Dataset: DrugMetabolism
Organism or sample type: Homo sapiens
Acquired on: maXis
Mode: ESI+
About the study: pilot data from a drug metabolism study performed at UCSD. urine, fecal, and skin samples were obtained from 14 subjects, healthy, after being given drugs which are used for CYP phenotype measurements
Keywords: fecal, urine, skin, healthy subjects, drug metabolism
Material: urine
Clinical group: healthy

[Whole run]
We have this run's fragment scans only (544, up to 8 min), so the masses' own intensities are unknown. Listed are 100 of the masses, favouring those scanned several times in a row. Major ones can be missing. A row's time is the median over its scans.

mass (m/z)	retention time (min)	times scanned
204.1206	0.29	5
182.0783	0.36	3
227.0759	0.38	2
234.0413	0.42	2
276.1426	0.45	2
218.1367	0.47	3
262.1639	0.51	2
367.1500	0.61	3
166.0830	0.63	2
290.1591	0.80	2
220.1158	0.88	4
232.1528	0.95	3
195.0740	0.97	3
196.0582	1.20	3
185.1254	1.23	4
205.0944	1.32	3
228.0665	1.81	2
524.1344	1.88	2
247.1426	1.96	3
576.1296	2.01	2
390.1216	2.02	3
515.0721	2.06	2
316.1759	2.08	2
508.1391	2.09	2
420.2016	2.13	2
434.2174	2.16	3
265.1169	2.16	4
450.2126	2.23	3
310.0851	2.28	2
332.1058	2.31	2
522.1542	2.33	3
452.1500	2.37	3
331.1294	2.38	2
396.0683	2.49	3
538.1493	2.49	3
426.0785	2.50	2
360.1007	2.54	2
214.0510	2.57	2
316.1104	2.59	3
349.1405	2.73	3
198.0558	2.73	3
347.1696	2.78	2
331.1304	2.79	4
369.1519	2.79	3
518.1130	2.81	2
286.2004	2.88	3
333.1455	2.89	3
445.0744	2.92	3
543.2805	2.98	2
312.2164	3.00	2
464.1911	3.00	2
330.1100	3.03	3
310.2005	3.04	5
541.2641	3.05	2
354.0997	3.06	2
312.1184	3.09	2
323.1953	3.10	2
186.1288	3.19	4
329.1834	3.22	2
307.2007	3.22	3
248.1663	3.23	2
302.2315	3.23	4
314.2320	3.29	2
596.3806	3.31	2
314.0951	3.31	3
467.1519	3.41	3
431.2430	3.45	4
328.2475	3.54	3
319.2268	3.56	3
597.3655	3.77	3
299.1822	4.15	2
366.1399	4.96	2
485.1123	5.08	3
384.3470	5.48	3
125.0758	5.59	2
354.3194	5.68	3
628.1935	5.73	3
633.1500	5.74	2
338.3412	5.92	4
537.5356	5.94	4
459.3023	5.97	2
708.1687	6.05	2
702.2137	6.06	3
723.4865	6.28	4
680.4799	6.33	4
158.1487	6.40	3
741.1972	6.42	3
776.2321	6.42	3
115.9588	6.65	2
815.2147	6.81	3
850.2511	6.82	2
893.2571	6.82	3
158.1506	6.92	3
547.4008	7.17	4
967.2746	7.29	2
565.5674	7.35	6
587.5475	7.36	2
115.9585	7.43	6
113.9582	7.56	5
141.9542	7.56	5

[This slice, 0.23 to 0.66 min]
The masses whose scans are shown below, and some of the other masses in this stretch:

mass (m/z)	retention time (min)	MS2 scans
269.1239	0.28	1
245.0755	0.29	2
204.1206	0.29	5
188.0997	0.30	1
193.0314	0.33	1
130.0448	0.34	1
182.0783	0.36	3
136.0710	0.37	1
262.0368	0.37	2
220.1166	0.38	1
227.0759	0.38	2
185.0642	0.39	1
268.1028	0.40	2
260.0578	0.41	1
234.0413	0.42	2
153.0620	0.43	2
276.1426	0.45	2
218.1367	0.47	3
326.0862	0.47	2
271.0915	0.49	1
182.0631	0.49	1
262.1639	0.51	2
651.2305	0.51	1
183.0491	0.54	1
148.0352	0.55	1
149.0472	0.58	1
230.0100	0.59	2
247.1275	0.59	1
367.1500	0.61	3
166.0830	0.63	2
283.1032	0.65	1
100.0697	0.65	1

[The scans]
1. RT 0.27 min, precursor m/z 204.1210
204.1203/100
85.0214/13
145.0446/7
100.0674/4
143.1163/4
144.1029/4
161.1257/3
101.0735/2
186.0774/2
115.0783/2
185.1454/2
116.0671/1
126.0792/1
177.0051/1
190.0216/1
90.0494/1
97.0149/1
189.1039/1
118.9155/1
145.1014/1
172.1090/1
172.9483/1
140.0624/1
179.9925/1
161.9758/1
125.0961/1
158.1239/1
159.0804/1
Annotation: The ion is C9H18NO4+. A better scan would help confirm this.

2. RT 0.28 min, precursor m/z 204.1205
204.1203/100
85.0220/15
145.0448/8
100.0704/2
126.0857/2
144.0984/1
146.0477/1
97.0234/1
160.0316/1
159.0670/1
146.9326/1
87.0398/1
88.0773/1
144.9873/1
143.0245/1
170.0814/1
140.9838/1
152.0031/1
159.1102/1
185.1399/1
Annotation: The ion is C9H18NO4+.

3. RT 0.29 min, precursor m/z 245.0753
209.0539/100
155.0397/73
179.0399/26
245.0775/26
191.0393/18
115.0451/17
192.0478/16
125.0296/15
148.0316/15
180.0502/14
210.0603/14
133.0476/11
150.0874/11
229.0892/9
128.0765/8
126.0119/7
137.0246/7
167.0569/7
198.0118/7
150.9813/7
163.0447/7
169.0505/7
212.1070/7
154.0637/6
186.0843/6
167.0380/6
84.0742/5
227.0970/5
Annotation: [M+H]+ of C9H12N2O6; best candidate, uncertain: Pseudouridine, O=c1[nH]cc(C2OC(CO)C(O)C2O)c(=O)[nH]1. A better scan would help confirm this.
Peak formulas, by exact mass: 133.0476 = C5H9O4+; 169.0505 = C8H9O4+ (CH4N2O2 lost); 180.0502 = C5H10NO6+ (C4H3N lost); 192.0478 = C6H10NO6+ (C3H3N lost); 209.0539 = C9H9N2O4+ (2 H2O lost); 245.0775 = C9H13N2O6+ precursor
Chance of each structure for C9H12N2O6 [M+H]+: Pseudouridine, O=c1[nH]cc(C2OC(CO)C(O)C2O)c(=O)[nH]1 52%; 5-(3,4,5-trihydroxyoxan-2-yl)-1H-pyrimidine-2,4-dione, O=c1[nH]cc(C2OCC(O)C(O)C2O)c(=O)[nH]1 16%; NC(=O)c1coc(C2OC(CO)C(O)C2O)n1 3%; something else 29%

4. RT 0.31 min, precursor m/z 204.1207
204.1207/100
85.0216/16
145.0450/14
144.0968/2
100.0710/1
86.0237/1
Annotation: The ion is C9H18NO4+. A better scan would help confirm this.

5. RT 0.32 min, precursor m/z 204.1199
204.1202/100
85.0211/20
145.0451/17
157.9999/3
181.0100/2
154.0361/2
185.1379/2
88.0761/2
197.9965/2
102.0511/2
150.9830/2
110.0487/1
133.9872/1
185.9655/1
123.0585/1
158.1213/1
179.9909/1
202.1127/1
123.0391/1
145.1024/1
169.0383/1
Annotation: Neutral losses: C3H9N to 145.0451.

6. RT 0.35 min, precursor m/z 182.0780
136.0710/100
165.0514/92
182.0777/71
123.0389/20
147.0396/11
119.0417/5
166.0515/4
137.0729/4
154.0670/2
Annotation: Ion formula probably C7H13NNaO3+. A better scan would help confirm this.
Peak formulas, by exact mass: 136.0710 = C6H11NNaO+ (CH2O2 lost); 165.0514 = C7H10NaO3+ (NH3 lost); 182.0777 = C7H13NNaO3+ precursor

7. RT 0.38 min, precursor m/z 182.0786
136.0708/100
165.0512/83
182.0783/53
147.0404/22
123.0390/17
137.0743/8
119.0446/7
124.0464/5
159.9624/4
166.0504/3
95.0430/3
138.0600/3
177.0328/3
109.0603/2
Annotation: Ion formula probably C7H13NNaO3+. A better scan would help confirm this.

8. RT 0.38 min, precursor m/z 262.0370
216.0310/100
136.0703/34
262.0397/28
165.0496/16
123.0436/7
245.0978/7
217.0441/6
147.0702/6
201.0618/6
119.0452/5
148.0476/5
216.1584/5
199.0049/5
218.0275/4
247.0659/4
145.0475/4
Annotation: [M+H]+ of C9H11NO6S; best candidate, uncertain: tyrosine O-sulfate, NC(Cc1ccc(OS(=O)(=O)O)cc1)C(=O)O. Class: Carboxylic acids and derivatives. A better scan would help confirm this.
Peak formulas, by exact mass: 123.0436 = C7H7O2+; 199.0049 = C8H7O4S+ (CH5NO2 lost); 216.0310 = C8H10NO4S+ (CH2O2 lost); 262.0397 = C9H12NO6S+ precursor
Chance of each structure for C9H11NO6S [M+H]+: tyrosine O-sulfate, NC(Cc1ccc(OS(=O)(=O)O)cc1)C(=O)O 68%; something else 32%

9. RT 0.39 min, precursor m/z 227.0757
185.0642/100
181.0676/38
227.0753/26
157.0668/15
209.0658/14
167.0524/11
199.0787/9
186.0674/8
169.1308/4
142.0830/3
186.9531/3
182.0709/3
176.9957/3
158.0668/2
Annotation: [M+H]+ of C8H10N4O4; best candidate, uncertain: 5-Acetylamino-6-formylamino-3-methyluracil, CC(=O)Nc1c(NC=O)[nH]c(=O)n(C)c1=O. A better scan would help confirm this.
Peak formulas, by exact mass: 185.0642 = C6H9N4O3+ (C2H2O lost); 209.0658 = C8H9N4O3+ (H2O lost); 227.0753 = C8H11N4O4+ precursor
Chance of each structure for C8H10N4O4 [M+H]+: 5-Acetylamino-6-formylamino-3-methyluracil, CC(=O)Nc1c(NC=O)[nH]c(=O)n(C)c1=O 54%; CC(=O)Nc1[nH]c(=O)n(C)c(=O)c1NC=O 5%; something else 41%

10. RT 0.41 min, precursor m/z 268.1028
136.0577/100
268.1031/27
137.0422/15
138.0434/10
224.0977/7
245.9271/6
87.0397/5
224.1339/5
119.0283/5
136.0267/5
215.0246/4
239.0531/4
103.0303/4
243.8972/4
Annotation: Ion C10H14N5O4+, likely [M+H]+ of C10H13N5O4; structure open. A better scan would help confirm this.
Chance of each structure for C10H13N5O4 [M+H]+: Adenosine, Nc1ncnc2c1ncn2C1OC(CO)C(O)C1O 23%; something else 77%

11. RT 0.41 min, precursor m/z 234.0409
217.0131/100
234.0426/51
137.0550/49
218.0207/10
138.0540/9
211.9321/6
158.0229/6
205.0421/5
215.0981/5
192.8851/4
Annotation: The ion is C8H12NO5S+. A better scan would help confirm this.

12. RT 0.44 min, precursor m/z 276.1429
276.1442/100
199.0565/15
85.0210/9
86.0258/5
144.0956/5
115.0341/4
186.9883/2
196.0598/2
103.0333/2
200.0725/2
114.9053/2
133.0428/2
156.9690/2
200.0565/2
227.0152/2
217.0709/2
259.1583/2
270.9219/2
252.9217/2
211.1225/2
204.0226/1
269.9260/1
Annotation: Ion formula probably C12H22NO6+. A better scan would help confirm this.

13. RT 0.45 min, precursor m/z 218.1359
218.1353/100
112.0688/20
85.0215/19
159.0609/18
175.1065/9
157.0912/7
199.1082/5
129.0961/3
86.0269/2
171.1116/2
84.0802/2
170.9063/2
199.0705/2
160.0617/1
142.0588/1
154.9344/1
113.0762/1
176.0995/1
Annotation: The ion is C10H20NO4+.

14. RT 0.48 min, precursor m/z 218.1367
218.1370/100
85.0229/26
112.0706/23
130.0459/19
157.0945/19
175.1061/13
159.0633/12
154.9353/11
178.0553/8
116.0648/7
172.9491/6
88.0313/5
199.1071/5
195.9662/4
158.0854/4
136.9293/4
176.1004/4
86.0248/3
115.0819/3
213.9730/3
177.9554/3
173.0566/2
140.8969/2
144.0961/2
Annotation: The ion is C10H20NO4+.

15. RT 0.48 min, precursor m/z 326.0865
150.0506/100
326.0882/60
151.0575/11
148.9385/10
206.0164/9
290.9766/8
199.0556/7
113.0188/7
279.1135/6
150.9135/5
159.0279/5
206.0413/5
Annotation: The ion is C14H16NO8+. Class: Organooxygen compounds. A better scan would help confirm this.
Peak formulas, by exact mass: 159.0279 = C6H7O5+; 326.0882 = C14H16NO8+ precursor

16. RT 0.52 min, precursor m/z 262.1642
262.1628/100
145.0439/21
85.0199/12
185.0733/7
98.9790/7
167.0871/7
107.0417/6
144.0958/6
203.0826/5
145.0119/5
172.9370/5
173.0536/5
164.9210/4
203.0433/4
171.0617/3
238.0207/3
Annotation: Ion formula probably C12H24NO5+. A better scan would help confirm this.

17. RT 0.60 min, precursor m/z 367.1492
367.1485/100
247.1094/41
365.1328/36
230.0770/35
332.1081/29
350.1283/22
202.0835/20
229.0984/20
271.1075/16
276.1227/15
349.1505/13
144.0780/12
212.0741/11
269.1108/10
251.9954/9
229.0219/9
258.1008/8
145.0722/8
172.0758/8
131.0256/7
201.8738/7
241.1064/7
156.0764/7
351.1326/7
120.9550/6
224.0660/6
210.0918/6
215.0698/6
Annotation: The ion is C17H23N2O7+. A better scan would help confirm this.
Peak formulas, by exact mass: 172.0758 = C11H10NO+; 202.0835 = C12H12NO2+; 210.0918 = C14H12NO+; 212.0741 = C6H14NO7+; 215.0698 = C13H11O3+; 229.0984 = C13H13N2O2+; 241.1064 = C12H17O5+; 269.1108 = C12H17N2O5+ (C5H6O2 lost); 271.1075 = C15H15N2O3+; 276.1227 = C15H18NO4+ (C2H5NO3 lost); 332.1081 = C17H18NO6+ (H2O + NH3 lost); 367.1485 = C17H23N2O7+ precursor

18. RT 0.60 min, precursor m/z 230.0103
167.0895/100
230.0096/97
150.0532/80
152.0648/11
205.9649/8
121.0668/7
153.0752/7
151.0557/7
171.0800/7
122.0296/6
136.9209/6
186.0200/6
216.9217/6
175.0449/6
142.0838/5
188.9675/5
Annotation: Ion formula probably C8H8NO5S+. A better scan would help confirm this.

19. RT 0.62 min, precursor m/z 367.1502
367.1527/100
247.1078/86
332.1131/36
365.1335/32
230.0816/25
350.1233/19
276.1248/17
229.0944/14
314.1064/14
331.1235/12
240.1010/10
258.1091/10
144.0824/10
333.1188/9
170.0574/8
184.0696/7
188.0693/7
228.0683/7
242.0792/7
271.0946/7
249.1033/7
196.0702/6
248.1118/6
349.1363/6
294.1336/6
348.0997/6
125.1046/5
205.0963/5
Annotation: Neutral losses: NH3 to 350.1233, H2O + NH3 to 332.1131. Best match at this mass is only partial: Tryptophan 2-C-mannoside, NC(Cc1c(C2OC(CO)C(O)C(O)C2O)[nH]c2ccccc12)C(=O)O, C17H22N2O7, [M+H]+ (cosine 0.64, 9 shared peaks).

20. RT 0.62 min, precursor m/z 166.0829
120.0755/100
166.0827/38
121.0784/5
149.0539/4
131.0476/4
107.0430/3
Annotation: Candidate ion formulas, none certain: C4H12N3O4+ 0.81. If right, neutral C4H11N3O4, [M+H]+. Assuming C4H12N3O4+: assigned ions: 149.0539 C4H9N2O4+, 120.0755 C3H10N3O2+.

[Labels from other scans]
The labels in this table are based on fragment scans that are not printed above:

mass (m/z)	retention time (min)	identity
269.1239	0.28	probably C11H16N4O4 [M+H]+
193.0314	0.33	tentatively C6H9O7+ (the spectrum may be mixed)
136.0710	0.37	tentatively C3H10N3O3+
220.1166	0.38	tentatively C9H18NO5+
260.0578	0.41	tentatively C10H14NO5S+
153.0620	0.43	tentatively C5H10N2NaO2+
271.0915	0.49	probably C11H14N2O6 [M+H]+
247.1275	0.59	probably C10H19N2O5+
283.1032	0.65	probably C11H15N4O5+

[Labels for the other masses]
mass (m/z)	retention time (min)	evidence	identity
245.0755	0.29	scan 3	tentatively Pseudouridine, C9H12N2O6 [M+H]+
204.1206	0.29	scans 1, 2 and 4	probably C9H18NO4+
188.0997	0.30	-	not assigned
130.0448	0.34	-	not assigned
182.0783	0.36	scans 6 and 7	tentatively C7H13NNaO3+
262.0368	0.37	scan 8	tentatively tyrosine O-sulfate, C9H11NO6S [M+H]+
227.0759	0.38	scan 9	tentatively 5-Acetylamino-6-formylamino-3-methyluracil, C8H10N4O4 [M+H]+
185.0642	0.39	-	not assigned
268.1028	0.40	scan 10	probably C10H13N5O4 [M+H]+
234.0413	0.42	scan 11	probably C8H12NO5S+
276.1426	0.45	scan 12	tentatively C12H22NO6+
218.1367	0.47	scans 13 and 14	probably C10H20NO4+
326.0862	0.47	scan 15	probably C14H16NO8+
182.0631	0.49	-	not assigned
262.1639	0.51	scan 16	tentatively C12H24NO5+
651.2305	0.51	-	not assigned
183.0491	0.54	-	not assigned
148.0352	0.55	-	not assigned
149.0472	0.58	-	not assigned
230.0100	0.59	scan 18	tentatively C8H8NO5S+
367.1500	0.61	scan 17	probably C17H23N2O7+
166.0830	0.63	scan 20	not assigned
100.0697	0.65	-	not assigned